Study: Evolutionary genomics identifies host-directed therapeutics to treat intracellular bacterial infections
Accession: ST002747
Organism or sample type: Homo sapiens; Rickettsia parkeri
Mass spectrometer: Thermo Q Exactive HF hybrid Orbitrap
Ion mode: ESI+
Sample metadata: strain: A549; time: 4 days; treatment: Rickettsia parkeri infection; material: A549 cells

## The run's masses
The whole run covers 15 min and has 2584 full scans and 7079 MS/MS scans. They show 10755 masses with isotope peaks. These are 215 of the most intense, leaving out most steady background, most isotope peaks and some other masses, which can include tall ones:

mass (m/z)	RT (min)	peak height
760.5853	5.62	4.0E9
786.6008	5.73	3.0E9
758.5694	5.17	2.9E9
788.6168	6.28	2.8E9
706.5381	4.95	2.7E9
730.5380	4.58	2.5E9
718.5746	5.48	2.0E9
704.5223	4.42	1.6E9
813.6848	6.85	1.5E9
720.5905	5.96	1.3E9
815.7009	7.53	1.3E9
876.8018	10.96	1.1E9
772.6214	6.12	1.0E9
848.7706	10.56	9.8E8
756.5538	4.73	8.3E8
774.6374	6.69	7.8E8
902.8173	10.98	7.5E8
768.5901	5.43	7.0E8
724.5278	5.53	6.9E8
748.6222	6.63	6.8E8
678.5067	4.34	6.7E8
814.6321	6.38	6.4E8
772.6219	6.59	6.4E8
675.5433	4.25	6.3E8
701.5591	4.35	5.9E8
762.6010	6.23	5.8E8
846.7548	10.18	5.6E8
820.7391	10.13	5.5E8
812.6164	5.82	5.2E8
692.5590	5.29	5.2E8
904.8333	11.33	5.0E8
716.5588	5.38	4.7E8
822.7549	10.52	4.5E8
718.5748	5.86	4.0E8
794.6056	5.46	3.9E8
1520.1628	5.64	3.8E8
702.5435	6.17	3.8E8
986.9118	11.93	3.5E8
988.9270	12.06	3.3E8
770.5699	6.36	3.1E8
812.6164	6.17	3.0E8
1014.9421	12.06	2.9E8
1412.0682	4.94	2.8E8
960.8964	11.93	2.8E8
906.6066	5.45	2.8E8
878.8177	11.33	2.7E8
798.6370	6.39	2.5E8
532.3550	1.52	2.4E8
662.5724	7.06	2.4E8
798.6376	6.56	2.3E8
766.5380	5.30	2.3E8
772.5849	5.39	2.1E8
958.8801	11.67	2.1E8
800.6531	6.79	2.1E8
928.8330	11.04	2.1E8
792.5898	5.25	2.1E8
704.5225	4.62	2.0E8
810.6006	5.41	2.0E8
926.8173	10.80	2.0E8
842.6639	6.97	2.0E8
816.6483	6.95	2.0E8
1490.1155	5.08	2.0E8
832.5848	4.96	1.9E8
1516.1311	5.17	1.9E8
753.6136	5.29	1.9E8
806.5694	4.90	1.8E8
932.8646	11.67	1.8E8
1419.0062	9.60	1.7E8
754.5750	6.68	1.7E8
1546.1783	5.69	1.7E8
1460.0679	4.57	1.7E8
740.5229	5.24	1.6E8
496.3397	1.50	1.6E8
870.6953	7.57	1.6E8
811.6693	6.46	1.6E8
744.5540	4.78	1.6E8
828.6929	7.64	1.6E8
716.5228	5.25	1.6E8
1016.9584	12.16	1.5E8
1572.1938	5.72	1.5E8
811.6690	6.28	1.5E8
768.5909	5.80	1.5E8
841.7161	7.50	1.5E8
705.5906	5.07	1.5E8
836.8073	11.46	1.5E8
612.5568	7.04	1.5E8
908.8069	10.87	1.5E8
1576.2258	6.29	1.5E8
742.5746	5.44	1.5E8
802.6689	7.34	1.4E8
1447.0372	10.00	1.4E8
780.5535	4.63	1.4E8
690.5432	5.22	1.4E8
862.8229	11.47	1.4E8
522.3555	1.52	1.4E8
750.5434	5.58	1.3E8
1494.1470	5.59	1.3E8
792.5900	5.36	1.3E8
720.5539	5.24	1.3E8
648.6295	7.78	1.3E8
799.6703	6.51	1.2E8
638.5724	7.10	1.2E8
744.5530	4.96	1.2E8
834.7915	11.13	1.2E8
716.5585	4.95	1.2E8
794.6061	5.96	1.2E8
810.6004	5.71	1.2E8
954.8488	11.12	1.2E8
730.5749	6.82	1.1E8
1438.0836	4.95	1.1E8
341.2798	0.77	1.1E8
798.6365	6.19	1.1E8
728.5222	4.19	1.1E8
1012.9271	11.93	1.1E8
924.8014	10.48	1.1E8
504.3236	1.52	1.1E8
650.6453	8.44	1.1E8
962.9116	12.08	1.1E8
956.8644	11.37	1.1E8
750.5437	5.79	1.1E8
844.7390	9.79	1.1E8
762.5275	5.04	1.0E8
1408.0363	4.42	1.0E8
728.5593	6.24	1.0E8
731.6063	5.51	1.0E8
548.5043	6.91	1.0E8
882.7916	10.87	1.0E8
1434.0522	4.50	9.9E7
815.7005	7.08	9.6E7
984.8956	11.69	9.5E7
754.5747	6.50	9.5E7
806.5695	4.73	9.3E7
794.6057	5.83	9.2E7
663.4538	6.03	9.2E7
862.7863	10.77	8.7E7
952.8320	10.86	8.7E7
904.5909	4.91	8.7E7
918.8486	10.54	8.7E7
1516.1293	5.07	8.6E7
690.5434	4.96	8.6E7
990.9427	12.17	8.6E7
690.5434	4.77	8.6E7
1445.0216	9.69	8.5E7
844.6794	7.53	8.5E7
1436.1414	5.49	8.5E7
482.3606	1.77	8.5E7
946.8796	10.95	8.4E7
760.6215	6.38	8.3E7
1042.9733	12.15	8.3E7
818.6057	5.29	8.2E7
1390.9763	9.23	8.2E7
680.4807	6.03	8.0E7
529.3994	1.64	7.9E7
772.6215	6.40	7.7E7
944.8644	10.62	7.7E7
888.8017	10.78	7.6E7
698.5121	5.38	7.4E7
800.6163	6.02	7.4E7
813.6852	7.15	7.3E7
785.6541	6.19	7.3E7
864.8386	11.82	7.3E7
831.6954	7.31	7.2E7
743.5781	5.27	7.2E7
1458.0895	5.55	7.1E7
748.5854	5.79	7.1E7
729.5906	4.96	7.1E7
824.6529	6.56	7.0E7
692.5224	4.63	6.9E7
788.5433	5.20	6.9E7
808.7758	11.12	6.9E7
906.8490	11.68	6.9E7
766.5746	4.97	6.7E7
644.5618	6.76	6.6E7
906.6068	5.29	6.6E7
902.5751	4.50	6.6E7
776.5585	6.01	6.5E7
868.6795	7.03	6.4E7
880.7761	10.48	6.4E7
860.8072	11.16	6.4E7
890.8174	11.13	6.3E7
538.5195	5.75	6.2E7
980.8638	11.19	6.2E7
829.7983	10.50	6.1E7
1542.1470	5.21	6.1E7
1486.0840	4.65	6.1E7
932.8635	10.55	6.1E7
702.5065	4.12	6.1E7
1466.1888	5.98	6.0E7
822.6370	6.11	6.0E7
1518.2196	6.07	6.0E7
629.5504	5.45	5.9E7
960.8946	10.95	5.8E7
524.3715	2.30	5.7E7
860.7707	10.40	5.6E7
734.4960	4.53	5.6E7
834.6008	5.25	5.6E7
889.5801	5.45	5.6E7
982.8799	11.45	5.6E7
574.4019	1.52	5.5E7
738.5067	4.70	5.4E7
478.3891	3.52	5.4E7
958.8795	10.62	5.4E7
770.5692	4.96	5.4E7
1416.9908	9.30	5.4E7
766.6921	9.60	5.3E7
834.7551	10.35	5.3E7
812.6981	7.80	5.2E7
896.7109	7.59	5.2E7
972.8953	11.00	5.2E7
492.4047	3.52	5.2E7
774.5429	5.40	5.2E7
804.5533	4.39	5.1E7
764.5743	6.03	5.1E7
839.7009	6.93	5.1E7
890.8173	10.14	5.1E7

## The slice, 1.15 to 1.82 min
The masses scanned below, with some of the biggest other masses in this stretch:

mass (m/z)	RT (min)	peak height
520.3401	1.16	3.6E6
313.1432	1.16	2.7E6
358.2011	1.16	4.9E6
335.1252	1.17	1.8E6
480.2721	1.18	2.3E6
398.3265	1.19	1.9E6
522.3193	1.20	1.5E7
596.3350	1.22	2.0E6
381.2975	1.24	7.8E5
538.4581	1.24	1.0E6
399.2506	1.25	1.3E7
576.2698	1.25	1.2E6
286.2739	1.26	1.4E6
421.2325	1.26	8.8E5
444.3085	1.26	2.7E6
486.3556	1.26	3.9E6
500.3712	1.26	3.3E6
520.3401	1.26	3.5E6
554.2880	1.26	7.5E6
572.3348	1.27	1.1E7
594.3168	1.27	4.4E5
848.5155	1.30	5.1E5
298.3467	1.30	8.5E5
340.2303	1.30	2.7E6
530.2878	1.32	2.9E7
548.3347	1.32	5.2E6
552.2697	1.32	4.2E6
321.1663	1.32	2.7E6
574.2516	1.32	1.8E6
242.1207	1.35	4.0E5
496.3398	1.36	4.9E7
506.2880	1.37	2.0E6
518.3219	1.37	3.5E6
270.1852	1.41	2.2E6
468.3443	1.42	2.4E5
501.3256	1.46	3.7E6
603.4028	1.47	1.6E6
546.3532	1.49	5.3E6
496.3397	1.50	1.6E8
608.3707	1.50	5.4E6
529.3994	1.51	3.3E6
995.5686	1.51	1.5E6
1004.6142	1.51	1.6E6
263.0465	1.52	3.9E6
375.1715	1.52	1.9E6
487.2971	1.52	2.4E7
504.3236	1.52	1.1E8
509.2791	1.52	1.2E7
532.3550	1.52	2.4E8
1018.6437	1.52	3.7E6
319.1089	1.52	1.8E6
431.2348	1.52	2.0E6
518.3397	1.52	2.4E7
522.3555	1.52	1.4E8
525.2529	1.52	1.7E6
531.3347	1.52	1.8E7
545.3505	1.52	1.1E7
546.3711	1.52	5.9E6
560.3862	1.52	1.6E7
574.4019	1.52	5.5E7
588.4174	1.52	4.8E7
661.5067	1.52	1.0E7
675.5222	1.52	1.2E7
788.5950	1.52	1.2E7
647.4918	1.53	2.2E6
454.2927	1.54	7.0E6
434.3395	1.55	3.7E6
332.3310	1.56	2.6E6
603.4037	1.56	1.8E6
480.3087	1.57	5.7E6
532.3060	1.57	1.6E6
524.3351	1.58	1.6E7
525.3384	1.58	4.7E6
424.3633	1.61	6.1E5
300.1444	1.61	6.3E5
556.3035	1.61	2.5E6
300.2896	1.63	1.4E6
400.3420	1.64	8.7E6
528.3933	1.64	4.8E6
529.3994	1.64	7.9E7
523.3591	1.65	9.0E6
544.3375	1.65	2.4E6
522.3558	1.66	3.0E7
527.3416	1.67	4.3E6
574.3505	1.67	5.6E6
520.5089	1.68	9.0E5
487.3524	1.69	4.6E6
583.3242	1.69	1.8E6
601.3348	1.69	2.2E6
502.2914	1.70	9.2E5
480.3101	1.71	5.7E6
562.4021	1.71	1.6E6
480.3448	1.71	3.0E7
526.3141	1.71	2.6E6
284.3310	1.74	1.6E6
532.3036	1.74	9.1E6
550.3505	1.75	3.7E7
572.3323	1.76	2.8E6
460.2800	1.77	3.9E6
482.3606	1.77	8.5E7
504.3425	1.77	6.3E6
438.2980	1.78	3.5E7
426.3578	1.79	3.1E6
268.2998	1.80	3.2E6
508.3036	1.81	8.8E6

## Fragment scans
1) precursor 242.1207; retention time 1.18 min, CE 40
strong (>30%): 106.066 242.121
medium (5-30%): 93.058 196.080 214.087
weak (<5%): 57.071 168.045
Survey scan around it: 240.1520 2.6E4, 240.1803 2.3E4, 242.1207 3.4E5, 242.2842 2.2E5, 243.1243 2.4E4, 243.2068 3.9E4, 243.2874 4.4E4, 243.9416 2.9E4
Mass differences fit C2H6O to 196.080. Ion formula probably C12H20NO2S+. The call may need more than this one scan. (p = 0.70)

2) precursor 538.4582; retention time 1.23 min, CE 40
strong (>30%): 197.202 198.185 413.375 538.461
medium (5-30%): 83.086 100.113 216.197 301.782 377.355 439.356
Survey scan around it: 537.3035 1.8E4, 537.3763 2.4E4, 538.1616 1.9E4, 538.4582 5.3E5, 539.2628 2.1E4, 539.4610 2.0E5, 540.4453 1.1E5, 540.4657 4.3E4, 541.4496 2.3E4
Fragments: 413.375 C24H49N2O3+, 197.202 C12H25N2+, 100.113 C6H14N+. C31H60N3O4+; most likely C31H59N3O4 as [M+H]+. No structure assigned. (p = 0.92). Class: Fatty Acyls.
Chance of each structure for C31H59N3O4 [M+H]+: O=C(O)CCCCCCCCCCCNC(=O)CCCCCCCCCCCNC(=O)NC1CCCCC1 (in silico) 22% | something else 78%

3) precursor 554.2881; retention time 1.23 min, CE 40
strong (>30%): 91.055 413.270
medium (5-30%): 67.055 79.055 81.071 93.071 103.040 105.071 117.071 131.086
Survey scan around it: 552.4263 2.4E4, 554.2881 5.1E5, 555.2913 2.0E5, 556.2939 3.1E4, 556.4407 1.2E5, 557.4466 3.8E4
By mass alone: 105.071 C8H9+, 93.071 C7H9+, 91.055 C7H7+, 79.055 C6H7+, 67.055 C5H7+. Often a marker: 91.055 (benzyl or tropylium); isomers are possible. Tentative formulas, best first: C28H45NO8P+, score 0.45.

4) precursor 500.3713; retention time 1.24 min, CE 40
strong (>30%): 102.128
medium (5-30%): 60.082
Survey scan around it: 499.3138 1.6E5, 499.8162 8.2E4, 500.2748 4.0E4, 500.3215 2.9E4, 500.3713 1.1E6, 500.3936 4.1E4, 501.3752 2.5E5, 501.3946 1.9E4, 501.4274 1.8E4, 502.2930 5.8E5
By mass alone: 102.128 C6H16N+. Tentative formulas, best first: C24H55NO7P+, score 0.18.

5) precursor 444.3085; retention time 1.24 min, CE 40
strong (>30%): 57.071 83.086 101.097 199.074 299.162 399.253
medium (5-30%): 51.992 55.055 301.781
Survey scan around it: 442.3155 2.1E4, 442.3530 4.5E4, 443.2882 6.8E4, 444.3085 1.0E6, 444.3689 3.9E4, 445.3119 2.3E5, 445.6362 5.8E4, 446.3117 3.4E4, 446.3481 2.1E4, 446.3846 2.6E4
Mass differences fit C2H7N to 399.253. Fragment formulas: 399.253 C18H40O7P+, 199.074 C6H16O5P+, 101.097 C6H13O+, 83.086 C6H11+, 57.071 C4H9+, 55.055 C4H7+. C20H47NO7P+; most likely C20H43O7P as [M+NH4]+. No structure assigned. (p = 0.87) Class: Organic phosphoric acids and derivatives.

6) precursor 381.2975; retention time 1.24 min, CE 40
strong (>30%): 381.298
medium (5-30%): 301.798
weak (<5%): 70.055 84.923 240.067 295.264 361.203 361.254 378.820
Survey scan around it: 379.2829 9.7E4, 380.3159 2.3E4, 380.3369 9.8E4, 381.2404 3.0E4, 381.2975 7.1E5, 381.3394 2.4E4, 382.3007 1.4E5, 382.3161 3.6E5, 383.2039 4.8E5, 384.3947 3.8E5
Composition C21H42NaO4+; not identified further. This ion alone may not settle the call.

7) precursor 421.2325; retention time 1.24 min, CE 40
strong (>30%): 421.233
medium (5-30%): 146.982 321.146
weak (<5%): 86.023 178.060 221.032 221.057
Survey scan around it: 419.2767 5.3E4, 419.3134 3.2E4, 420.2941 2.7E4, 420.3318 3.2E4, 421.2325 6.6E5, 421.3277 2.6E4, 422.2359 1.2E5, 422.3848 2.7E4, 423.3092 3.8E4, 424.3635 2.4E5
Fragments: 321.146 C12H27NaO6P+, 221.057 C6H15NaO5P+, 146.982 C2H5NaO4P+. Tentatively Tri(butoxyethyl)phosphate, CCCCOCCOP(=O)(OCCOCCCC)OCCOCCCC (C18H39O7P, [M+Na]+). (p = 0.62). Class: Organic phosphoric acids and derivatives.
Chance of each structure for C18H39O7P [M+Na]+: Tri(butoxyethyl)phosphate, CCCCOCCOP(=O)(OCCOCCCC)OCCOCCCC 67% | something else 33%

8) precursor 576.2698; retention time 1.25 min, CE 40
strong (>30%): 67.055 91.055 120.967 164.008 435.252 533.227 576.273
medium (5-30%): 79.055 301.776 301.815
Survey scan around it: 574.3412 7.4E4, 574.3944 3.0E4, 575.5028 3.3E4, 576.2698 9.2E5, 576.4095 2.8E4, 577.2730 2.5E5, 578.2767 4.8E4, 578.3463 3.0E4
Mass differences fit C2H8NO4P to 435.252. By mass alone: 91.055 C7H7+, 79.055 C6H7+. Often a marker: 91.055 (benzyl or tropylium); isomers are possible.

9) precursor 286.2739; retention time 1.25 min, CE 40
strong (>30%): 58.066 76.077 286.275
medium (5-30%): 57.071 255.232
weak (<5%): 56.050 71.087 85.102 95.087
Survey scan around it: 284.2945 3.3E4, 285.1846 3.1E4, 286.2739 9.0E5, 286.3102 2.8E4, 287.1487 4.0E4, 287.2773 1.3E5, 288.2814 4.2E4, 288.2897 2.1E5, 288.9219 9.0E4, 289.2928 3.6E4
Mass differences fit CH5N to 255.232. Peaks explained: 76.077 C3H10NO+, 71.087 C5H11+, 58.066 C3H8N+, 57.071 C4H9+. Tentatively N-(2-hydroxypropyl)tetradecanamide, CCCCCCCCCCCCCC(=O)NCC(C)O or a related isomer (C17H35NO2, [M+H]+). (p = 0.55)

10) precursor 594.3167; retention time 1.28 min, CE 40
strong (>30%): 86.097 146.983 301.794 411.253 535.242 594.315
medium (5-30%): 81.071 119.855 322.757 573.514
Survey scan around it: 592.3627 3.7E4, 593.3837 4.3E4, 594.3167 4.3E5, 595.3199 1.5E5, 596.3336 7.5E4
Peaks explained: 146.983 C2H5NaO4P+, 86.097 C5H12N+. Ion formula probably C29H50NNaO8P+.

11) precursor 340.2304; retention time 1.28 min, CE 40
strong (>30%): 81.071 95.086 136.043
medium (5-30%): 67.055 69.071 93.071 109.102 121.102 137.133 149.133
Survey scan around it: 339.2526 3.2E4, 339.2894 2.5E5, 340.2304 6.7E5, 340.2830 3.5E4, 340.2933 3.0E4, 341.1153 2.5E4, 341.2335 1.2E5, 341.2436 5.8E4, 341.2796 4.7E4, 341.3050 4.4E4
Fragments: 136.043 C4H10NO2S+, 95.086 C7H11+, 81.071 C6H9+. [M+H]+ of C19H33NO2S, probably S-[(2E,6E)-farnesyl]-cysteine methyl ester, COC(=O)C(N)CSCC=C(C)CCC=C(C)CCC=C(C)C. (p = 0.76). Class: Prenol lipids.
Chance of each structure for C19H33NO2S [M+H]+: S-[(2E,6E)-farnesyl]-cysteine methyl ester, COC(=O)C(N)CSCC=C(C)CCC=C(C)CCC=C(C)C 76% | something else 24%

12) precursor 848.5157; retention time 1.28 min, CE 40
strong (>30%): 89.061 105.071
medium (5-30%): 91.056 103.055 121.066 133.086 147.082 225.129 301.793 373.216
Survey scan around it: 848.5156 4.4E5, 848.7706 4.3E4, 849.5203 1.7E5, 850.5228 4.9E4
Peaks explained: 225.129 C16H17O+, 147.082 C10H11O+, 121.066 C8H9O+, 105.071 C8H9+, 103.055 C8H7+, 91.056 C7H7+. Ion formula probably C46H74NO13+. (p = 0.84).
Chance of each structure for C46H70O13 [M+NH4]+: CC(OCCOCCOCCOCCOCCOCCOCCOCCOCCOCCOCCOCCOc1ccc(C(C)c2ccccc2)cc1)c1ccccc1 (in silico) 11% | something else 89%

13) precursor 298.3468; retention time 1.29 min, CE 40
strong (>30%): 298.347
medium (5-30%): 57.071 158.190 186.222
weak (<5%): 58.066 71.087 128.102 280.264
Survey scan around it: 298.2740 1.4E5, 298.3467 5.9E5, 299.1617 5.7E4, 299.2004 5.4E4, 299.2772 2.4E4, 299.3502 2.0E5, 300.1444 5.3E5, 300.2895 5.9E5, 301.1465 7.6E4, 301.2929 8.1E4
Assigned product ions: 186.222 C12H28N+, 71.087 C5H11+, 58.066 C3H8N+, 57.071 C4H9+. Composition C20H44N+; not identified further. (p = 1.00) Class: Organonitrogen compounds.

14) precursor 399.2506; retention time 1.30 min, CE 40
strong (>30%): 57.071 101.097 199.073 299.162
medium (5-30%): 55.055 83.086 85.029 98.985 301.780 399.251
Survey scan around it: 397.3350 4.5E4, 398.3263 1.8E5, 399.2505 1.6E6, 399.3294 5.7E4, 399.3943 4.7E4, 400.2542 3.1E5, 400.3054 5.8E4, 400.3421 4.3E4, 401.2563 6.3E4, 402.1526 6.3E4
Elutes with scan 7, and the two masses fit one molecule, C18H39O7P, as [M+Na]+ there and [M+H]+ here. Peaks explained: 101.097 C6H13O+, 57.071 C4H9+, 55.055 C4H7+. Best structure, with high confidence: Tri(butoxyethyl)phosphate, CCCCOCCOP(=O)(OCCOCCCC)OCCOCCCC (C18H39O7P, [M+H]+). (p = 0.96). Class: Organic phosphoric acids and derivatives.
Chance of each structure for C18H39O7P [M+H]+: Tri(butoxyethyl)phosphate, CCCCOCCOP(=O)(OCCOCCCC)OCCOCCCC 96% | something else 4%

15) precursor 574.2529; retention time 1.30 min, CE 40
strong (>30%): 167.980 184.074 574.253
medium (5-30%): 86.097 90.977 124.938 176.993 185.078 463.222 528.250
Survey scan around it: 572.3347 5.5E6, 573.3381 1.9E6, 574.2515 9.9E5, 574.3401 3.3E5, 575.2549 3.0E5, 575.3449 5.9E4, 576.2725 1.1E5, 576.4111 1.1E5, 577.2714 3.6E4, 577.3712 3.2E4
Mass differences fit CH2O2 to 528.250. By mass alone: 86.097 C5H12N+.

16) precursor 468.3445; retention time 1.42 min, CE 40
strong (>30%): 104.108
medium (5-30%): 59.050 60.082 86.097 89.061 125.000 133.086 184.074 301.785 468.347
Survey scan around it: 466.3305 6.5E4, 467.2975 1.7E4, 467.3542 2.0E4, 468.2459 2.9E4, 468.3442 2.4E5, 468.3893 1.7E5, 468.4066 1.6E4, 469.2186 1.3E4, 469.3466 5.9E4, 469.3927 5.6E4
Fragments: 104.108 C5H14NO+, 86.097 C5H12N+. Probably LPC O-15:0, C23H50NO6P, as [M+H]+. (p = 0.82)

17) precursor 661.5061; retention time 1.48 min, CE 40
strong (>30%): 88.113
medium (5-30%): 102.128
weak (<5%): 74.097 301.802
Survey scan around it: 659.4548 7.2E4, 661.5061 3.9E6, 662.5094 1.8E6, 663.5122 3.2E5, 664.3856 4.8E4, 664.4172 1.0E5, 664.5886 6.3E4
By mass alone: 102.128 C6H16N+, 88.113 C5H14N+. Tentative formulas, best first: C39H70N2O4P+, score 0.09.

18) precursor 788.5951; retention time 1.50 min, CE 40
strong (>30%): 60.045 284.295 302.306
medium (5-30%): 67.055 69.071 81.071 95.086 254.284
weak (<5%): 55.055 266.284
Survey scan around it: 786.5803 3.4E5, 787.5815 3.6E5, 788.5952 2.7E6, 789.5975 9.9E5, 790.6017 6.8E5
By mass alone: 95.086 C7H11+, 81.071 C6H9+, 69.071 C5H9+, 67.055 C5H7+.

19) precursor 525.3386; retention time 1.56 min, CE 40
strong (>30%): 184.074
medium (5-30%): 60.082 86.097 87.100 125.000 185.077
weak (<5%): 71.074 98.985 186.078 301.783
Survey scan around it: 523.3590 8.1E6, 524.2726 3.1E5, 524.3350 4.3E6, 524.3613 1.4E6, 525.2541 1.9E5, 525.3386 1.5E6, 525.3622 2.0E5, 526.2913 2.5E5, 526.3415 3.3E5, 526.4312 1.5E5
Probably PC 17:0, C25H50NO8P, as [M+H]+. The selected precursor is its M+1 isotope peak. (p = 0.77)

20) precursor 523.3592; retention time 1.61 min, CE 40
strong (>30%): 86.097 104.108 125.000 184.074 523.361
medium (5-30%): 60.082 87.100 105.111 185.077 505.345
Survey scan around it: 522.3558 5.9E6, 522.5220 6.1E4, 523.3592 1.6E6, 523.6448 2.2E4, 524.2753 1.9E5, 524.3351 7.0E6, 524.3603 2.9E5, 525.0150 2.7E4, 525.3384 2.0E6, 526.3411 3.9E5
Composition C26H53NO7P+; not identified further. (p = 0.98) Class: Glycerophospholipids. The selected precursor is its M+1 isotope peak.

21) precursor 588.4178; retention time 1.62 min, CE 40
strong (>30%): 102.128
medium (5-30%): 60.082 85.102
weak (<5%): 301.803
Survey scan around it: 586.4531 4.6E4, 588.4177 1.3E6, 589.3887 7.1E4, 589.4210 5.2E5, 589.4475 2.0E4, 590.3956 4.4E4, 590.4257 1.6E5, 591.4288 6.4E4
By mass alone: 102.128 C6H16N+, 85.102 C6H13+. Tentative formulas, best first: C35H59NO4P+, score 0.35.

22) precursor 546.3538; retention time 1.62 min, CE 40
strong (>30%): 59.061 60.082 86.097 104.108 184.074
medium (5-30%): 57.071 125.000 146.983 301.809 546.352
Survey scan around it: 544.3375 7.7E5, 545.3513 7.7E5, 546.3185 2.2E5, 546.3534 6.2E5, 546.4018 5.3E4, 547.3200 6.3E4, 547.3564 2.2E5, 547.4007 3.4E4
Composition C28H53NO7P+; not identified further. (p = 0.94) Class: Glycerophospholipids. A better scan would help confirm this.

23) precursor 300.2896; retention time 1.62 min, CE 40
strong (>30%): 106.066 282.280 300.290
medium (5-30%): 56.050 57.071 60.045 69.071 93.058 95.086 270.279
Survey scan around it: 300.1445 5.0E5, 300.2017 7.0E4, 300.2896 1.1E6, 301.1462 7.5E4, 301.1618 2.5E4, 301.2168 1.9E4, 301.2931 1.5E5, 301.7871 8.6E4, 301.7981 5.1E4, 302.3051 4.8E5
Mass differences fit H2O to 282.280. Assigned ions: 282.280 C18H36NO+, 60.045 C2H6NO+, 57.071 C4H9+, 56.050 C3H6N+. C18H38NO2+; most likely C18H37NO2 as [M+H]+. No structure assigned. (p = 0.91)

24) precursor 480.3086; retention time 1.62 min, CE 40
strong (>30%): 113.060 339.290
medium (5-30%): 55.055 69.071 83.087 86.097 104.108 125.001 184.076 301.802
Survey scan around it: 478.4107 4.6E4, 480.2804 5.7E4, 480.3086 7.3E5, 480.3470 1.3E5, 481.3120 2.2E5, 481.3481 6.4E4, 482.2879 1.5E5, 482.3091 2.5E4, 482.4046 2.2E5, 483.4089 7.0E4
Fragment formulas: 113.060 C6H9O2+, 86.097 C5H12N+. Composition C23H47NO7P+; not identified further.

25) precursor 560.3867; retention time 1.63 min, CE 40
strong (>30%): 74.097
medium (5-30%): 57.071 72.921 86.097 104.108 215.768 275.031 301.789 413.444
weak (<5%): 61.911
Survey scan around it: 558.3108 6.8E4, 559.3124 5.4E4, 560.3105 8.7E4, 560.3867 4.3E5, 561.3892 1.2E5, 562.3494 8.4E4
By mass alone: 104.108 C5H14NO+, 86.097 C5H12N+, 74.097 C4H12N+. Often a marker: 104.108 (choline); isomers are possible.

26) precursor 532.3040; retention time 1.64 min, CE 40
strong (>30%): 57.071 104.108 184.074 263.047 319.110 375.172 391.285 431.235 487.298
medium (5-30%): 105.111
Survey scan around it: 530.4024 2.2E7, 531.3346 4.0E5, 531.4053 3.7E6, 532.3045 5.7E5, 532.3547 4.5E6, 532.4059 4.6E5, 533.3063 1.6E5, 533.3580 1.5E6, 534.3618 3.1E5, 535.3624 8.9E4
Composition C26H47NO8P+; not identified further. A better scan would help confirm this. The spectrum may be mixed.

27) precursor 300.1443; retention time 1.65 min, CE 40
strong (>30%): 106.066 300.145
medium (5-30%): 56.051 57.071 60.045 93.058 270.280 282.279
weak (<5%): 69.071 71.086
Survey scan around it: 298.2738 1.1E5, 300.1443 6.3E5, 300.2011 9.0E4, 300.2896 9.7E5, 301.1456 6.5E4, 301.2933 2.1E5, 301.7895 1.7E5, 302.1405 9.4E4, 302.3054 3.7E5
Ion formula probably C14H22NO6+. The call may need more than this one scan. (p = 0.84) The spectrum may be mixed.
Chance of each structure for C14H21NO6 [M+H]+: NCCc1ccc(OC2OC(CO)C(O)C(O)C2O)cc1 (in silico) 11% | something else 89%

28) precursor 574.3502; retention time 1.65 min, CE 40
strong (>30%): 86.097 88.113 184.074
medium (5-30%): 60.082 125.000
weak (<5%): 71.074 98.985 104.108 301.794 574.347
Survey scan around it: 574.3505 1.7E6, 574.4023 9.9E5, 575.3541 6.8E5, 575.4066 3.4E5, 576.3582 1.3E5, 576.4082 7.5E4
Assigned product ions: 184.074 C5H15NO4P+, 88.113 C5H14N+, 86.097 C5H12N+. Ion formula probably C29H53NO8P+.

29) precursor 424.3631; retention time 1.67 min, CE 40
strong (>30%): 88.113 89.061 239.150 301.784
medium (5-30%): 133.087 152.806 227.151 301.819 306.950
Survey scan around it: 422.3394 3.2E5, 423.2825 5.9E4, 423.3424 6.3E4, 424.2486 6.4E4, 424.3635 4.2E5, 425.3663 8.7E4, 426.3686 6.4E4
Ion formula probably C22H50NO6+. (p = 0.87) Class: Organooxygen compounds.

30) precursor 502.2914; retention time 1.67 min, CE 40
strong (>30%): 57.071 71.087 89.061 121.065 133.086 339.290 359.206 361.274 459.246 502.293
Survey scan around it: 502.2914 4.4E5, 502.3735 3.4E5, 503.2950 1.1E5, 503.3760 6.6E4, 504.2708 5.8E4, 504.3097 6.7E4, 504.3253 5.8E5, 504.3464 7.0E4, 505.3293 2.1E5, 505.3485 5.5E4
Mass differences fit C2H8NO4P to 361.274. Ion formula probably C23H46NNaO7P+. A better scan would help confirm this. (p = 0.74)

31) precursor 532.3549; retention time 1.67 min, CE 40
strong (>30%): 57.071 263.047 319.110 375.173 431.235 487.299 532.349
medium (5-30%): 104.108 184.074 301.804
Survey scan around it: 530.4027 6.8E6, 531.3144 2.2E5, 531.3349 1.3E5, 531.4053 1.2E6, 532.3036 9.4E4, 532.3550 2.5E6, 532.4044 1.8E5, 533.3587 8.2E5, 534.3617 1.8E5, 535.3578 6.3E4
Mass differences fit C2H7N to 487.299. By mass alone: 104.108 C5H14NO+, 57.071 C4H9+. Often a marker: 104.108 (choline); isomers are possible.

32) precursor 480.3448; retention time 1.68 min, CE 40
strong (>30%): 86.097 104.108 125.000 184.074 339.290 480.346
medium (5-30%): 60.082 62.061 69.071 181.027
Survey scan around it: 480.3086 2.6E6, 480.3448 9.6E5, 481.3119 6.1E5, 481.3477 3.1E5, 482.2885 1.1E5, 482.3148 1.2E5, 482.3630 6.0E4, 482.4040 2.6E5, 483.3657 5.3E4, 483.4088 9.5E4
Fragment formulas: 125.000 C2H6O4P+, 104.108 C5H14NO+, 86.097 C5H12N+. Probably LPC O-16:1, C24H50NO6P, as [M+H]+. (p = 0.85) The spectrum may be mixed.

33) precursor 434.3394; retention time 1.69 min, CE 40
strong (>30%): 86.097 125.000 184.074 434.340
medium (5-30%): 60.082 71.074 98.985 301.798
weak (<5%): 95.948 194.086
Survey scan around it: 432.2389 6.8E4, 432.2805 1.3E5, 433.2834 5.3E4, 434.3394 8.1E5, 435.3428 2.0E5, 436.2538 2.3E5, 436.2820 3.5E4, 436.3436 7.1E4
Peaks explained: 184.074 C5H15NO4P+, 125.000 C2H6O4P+, 86.097 C5H12N+. C23H49NO4P+; most likely C23H48NO4P as [M+H]+. No structure assigned. (p = 0.82) Class: Organonitrogen compounds.

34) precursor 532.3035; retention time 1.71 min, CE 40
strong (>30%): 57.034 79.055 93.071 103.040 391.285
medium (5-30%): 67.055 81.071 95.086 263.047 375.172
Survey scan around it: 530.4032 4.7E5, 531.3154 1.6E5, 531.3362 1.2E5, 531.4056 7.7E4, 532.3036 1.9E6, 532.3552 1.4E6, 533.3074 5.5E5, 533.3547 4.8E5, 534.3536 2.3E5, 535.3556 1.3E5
Fragments: 103.040 C4H7O3+, 93.071 C7H9+, 79.055 C6H7+, 57.034 C3H5O+. Composition C26H47NO8P+; not identified further. (p = 0.92) Class: Glycerophospholipids.

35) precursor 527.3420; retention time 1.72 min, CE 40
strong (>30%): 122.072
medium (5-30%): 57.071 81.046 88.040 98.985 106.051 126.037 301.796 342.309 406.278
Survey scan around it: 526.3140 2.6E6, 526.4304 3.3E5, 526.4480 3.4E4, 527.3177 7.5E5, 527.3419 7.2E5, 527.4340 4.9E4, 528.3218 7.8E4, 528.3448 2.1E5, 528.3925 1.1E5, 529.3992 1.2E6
Peaks explained: 126.037 C6H8NS+, 122.072 C6H8N3+, 88.040 C3H6NO2+. Ion formula probably C30H47N4O2S+. (p = 0.57) The spectrum may be mixed.
Chance of each structure for C30H47N4O2S [M]+: CCCCCC=CCC=CCCCCCCCC(=O)OCCc1sc[n+](Cc2cnc(C)nc2N)c1C (in silico) 12% | something else 88%

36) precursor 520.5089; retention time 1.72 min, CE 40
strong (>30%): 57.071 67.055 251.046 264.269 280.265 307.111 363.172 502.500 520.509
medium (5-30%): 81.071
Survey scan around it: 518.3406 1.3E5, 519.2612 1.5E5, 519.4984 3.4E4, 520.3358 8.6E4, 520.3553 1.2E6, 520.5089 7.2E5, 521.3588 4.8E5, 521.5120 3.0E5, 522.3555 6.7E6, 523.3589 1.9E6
Assigned ions: 502.500 C34H64NO+, 67.055 C5H7+. Ion formula probably C34H66NO2+. (p = 0.84) The spectrum may be mixed.

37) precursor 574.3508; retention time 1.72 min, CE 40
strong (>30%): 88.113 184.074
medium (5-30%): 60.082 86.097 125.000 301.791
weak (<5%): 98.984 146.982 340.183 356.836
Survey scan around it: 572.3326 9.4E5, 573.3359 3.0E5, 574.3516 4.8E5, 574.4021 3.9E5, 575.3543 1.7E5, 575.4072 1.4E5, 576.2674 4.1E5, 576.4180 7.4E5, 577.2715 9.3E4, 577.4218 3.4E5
Assigned ions: 184.074 C5H15NO4P+, 88.113 C5H14N+. Ion formula probably C29H53NO8P+.

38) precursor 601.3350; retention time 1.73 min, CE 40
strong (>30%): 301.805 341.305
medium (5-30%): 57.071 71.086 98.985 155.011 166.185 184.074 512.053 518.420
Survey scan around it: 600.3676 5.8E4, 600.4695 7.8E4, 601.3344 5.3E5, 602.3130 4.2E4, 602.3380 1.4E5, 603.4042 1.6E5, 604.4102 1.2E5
Assigned ions: 98.985 H4O4P+, 57.071 C4H9+. Ion formula probably C27H54O12P+.

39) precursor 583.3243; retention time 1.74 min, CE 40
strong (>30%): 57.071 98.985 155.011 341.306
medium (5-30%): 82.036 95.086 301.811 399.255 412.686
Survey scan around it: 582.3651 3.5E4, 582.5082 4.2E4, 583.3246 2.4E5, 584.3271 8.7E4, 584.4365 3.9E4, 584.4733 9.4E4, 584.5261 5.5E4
Assigned product ions: 155.011 C3H8O5P+, 98.985 H4O4P+, 57.071 C4H9+. Probably LPI 18:0, C27H53O12P, as [M+H-H2O]+. (p = 0.78)

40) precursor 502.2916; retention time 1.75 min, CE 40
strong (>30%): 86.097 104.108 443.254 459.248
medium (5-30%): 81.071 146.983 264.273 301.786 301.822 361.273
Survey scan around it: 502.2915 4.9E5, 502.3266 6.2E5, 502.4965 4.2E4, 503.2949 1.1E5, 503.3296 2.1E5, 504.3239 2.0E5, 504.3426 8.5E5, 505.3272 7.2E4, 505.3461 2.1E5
Fragment formulas: 361.273 C21H38NaO3+, 104.108 C5H14NO+, 86.097 C5H12N+. Composition C23H46NNaO7P+; not identified further. The spectrum may be mixed.

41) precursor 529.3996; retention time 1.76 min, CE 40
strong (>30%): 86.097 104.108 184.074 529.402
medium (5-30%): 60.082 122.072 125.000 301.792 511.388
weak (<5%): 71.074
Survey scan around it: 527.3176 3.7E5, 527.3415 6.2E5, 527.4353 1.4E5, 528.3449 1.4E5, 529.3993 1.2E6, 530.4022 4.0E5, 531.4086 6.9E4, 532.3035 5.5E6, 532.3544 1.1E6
Tentative formulas, best first: C32H53N2O4+, score 0.89. If C32H53N2O4+: peaks explained: 104.108 C5H14NO+, 86.097 C5H12N+, 60.082 C3H10N+.

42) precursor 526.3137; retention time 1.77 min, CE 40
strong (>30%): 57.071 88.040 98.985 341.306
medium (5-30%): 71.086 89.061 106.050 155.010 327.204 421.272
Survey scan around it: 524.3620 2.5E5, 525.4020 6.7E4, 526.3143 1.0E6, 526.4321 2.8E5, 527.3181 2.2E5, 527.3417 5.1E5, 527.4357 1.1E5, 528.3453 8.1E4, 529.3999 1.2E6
Assigned ions: 98.985 H4O4P+, 88.040 C3H6NO2+, 57.071 C4H9+. Composition C24H49NO9P+; not identified further. (p = 1.00) Class: Glycerophospholipids.

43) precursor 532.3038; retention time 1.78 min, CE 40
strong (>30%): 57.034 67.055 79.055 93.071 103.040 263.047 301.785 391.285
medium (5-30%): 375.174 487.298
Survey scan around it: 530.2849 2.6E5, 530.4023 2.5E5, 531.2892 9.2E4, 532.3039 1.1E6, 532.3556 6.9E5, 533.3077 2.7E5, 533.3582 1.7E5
Fragment formulas: 103.040 C4H7O3+, 93.071 C7H9+, 79.055 C6H7+, 67.055 C5H7+, 57.034 C3H5O+. Composition C26H47NO8P+; not identified further. (p = 0.92) Class: Glycerophospholipids.

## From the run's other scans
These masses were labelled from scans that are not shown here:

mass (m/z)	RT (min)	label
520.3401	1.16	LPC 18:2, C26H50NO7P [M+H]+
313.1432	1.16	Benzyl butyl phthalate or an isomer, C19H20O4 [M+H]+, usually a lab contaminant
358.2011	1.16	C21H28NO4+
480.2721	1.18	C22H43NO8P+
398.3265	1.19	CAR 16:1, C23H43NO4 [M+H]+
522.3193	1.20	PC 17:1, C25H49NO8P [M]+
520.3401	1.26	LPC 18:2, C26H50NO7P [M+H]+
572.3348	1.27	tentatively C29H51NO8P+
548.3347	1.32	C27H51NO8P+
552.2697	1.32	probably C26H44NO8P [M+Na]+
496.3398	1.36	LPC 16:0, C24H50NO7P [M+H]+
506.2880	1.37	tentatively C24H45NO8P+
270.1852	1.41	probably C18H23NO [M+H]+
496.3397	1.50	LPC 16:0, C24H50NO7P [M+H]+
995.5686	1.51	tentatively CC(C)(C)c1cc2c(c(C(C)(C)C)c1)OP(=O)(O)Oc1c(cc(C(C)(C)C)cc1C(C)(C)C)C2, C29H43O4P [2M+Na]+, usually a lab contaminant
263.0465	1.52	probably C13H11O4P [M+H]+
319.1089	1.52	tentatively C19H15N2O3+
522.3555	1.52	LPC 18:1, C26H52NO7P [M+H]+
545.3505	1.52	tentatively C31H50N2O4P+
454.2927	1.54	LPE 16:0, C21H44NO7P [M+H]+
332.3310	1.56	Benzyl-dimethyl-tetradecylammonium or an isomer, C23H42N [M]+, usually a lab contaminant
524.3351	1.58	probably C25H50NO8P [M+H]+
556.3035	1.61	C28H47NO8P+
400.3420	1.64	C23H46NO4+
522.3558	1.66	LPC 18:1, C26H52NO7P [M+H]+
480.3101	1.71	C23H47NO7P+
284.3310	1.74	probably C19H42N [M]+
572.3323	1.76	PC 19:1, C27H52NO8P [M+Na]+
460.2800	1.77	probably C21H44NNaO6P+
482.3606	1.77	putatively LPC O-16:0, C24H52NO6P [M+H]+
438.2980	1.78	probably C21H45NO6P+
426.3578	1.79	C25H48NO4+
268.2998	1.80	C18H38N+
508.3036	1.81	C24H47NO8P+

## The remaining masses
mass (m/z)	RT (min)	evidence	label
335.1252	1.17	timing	probably [M+Na]+ of the molecule that gives 313.1432 (Benzyl butyl phthalate or an isomer), usually a lab contaminant
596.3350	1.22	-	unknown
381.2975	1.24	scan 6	probably C21H42NaO4+
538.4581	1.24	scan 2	probably C31H59N3O4 [M+H]+
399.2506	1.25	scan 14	Tri(butoxyethyl)phosphate, C18H39O7P [M+H]+, usually a lab contaminant
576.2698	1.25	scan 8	unknown
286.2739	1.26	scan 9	tentatively N-(2-hydroxypropyl)tetradecanamide or an isomer, C17H35NO2 [M+H]+, usually a lab contaminant
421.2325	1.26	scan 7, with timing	probably [M+Na]+ of the molecule that gives 399.2506 (Tri(butoxyethyl)phosphate), usually a lab contaminant
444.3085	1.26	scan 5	probably C20H43O7P [M+NH4]+
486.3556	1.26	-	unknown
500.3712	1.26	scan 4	unknown
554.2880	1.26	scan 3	unknown
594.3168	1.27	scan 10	tentatively C29H50NNaO8P+
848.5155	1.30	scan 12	tentatively C46H74NO13+
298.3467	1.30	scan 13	C20H44N+
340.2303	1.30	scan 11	likely S-[(2E,6E)-farnesyl]-cysteine methyl ester, C19H33NO2S [M+H]+
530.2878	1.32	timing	probably [M+H]+ of the molecule that gives 552.2697 (C26H44NO8P)
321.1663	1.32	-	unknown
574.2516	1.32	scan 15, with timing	probably [M+2Na-H]+ of the molecule that gives 552.2697 (C26H44NO8P)
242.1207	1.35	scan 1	tentatively C12H20NO2S+
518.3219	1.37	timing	probably [M+Na]+ of the molecule that gives 496.3398 (LPC 16:0)
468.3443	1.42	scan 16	likely LPC O-15:0, C23H50NO6P [M+H]+
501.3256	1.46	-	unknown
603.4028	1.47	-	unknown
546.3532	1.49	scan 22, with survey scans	probably an isotope peak of 545.3505, and not the ion that its scan alone suggests
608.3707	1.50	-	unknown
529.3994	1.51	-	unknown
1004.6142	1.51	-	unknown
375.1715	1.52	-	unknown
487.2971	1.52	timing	probably [M+H]+ of the molecule that gives 995.5686 (C29H43O4P), usually a lab contaminant
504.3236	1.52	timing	probably [M+NH4]+ of the molecule that gives 995.5686 (C29H43O4P), usually a lab contaminant
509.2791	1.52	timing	probably [M+Na]+ of the molecule that gives 995.5686 (C29H43O4P), usually a lab contaminant
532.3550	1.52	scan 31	unknown
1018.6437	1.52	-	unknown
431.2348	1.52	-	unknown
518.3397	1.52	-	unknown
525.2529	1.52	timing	probably [M+K]+ of the molecule that gives 995.5686 (C29H43O4P), usually a lab contaminant
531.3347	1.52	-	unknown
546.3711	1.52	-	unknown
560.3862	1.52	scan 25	unknown
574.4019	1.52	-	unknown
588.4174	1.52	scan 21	unknown
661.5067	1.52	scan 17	unknown
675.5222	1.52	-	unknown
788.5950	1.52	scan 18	unknown
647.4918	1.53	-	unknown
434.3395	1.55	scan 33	probably C23H48NO4P [M+H]+
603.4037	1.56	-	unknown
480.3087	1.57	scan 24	probably C23H47NO7P+
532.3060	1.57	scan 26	probably C26H47NO8P+ (the spectrum may be mixed)
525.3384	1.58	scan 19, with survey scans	probably an isotope peak of 524.3351
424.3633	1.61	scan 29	tentatively C22H50NO6+
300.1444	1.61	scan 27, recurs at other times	tentatively C14H22NO6+ (the spectrum may be mixed) (perhaps background, or a peak's tail)
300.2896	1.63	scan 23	probably C18H37NO2 [M+H]+
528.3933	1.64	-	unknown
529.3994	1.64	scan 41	unknown
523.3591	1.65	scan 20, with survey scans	probably an isotope peak of 522.3558
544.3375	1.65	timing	probably [M+Na]+ of the molecule that gives 522.3558 (LPC 18:1)
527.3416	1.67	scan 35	tentatively C30H47N4O2S+ (the spectrum may be mixed)
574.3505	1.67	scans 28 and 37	tentatively C29H53NO8P+
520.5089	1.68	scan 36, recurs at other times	tentatively C34H66NO2+ (the spectrum may be mixed) (perhaps background, or a peak's tail)
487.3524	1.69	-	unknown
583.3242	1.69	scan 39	likely LPI 18:0, C27H53O12P [M+H-H2O]+
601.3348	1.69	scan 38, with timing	probably [M+H]+ of the molecule that gives 583.3242 (likely LPI 18:0)
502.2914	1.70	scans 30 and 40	tentatively C23H46NNaO7P+
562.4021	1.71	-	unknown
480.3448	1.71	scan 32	likely LPC O-16:1, C24H50NO6P [M+H]+ (the spectrum may be mixed)
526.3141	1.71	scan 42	C24H49NO9P+
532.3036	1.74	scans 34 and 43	C26H47NO8P+
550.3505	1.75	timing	probably [M+H]+ of the molecule that gives 572.3323 (PC 19:1)
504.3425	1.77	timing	probably [M+Na]+ of the molecule that gives 482.3606 (putatively LPC O-16:0)

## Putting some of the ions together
- At 1.16 min, 2 masses probably come from one molecule, Benzyl butyl phthalate or an isomer (C19H20O4), usually a lab contaminant: 313.1432 [M+H]+ and 335.1252 [M+Na]+.
- At 1.25 min, 2 masses probably come from one molecule, Tri(butoxyethyl)phosphate (C18H39O7P), usually a lab contaminant: 399.2506 [M+H]+ and 421.2325 [M+Na]+.
- At 1.32 min, 3 masses probably come from one molecule, C26H44NO8P: 552.2697 [M+Na]+, 530.2878 [M+H]+ and 574.2516 [M+2Na-H]+.
- At 1.36 min, 2 masses probably come from one molecule, LPC 16:0 (C24H50NO7P): 496.3398 [M+H]+ and 518.3219 [M+Na]+.
- At 1.51 min, 5 masses probably come from one molecule, tentatively CC(C)(C)c1cc2c(c(C(C)(C)C)c1)OP(=O)(O)Oc1c(cc(C(C)(C)C)cc1C(C)(C)C)C2 (C29H43O4P), usually a lab contaminant: 995.5686 [2M+Na]+, 487.2971 [M+H]+, 509.2791 [M+Na]+, 504.3236 [M+NH4]+ and 525.2529 [M+K]+.
- At 1.66 min, 2 masses probably come from one molecule, LPC 18:1 (C26H52NO7P): 522.3558 [M+H]+ and 544.3375 [M+Na]+.
- At 1.69 min, 2 masses probably come from one molecule, likely LPI 18:0 (C27H53O12P): 583.3242 [M+H-H2O]+ and 601.3348 [M+H]+.
- At 1.76 min, 2 masses probably come from one molecule, PC 19:1 (C27H52NO8P): 572.3323 [M+Na]+ and 550.3505 [M+H]+.
- At 1.77 min, 2 masses probably come from one molecule, putatively LPC O-16:0 (C24H52NO6P): 482.3606 [M+H]+ and 504.3425 [M+Na]+.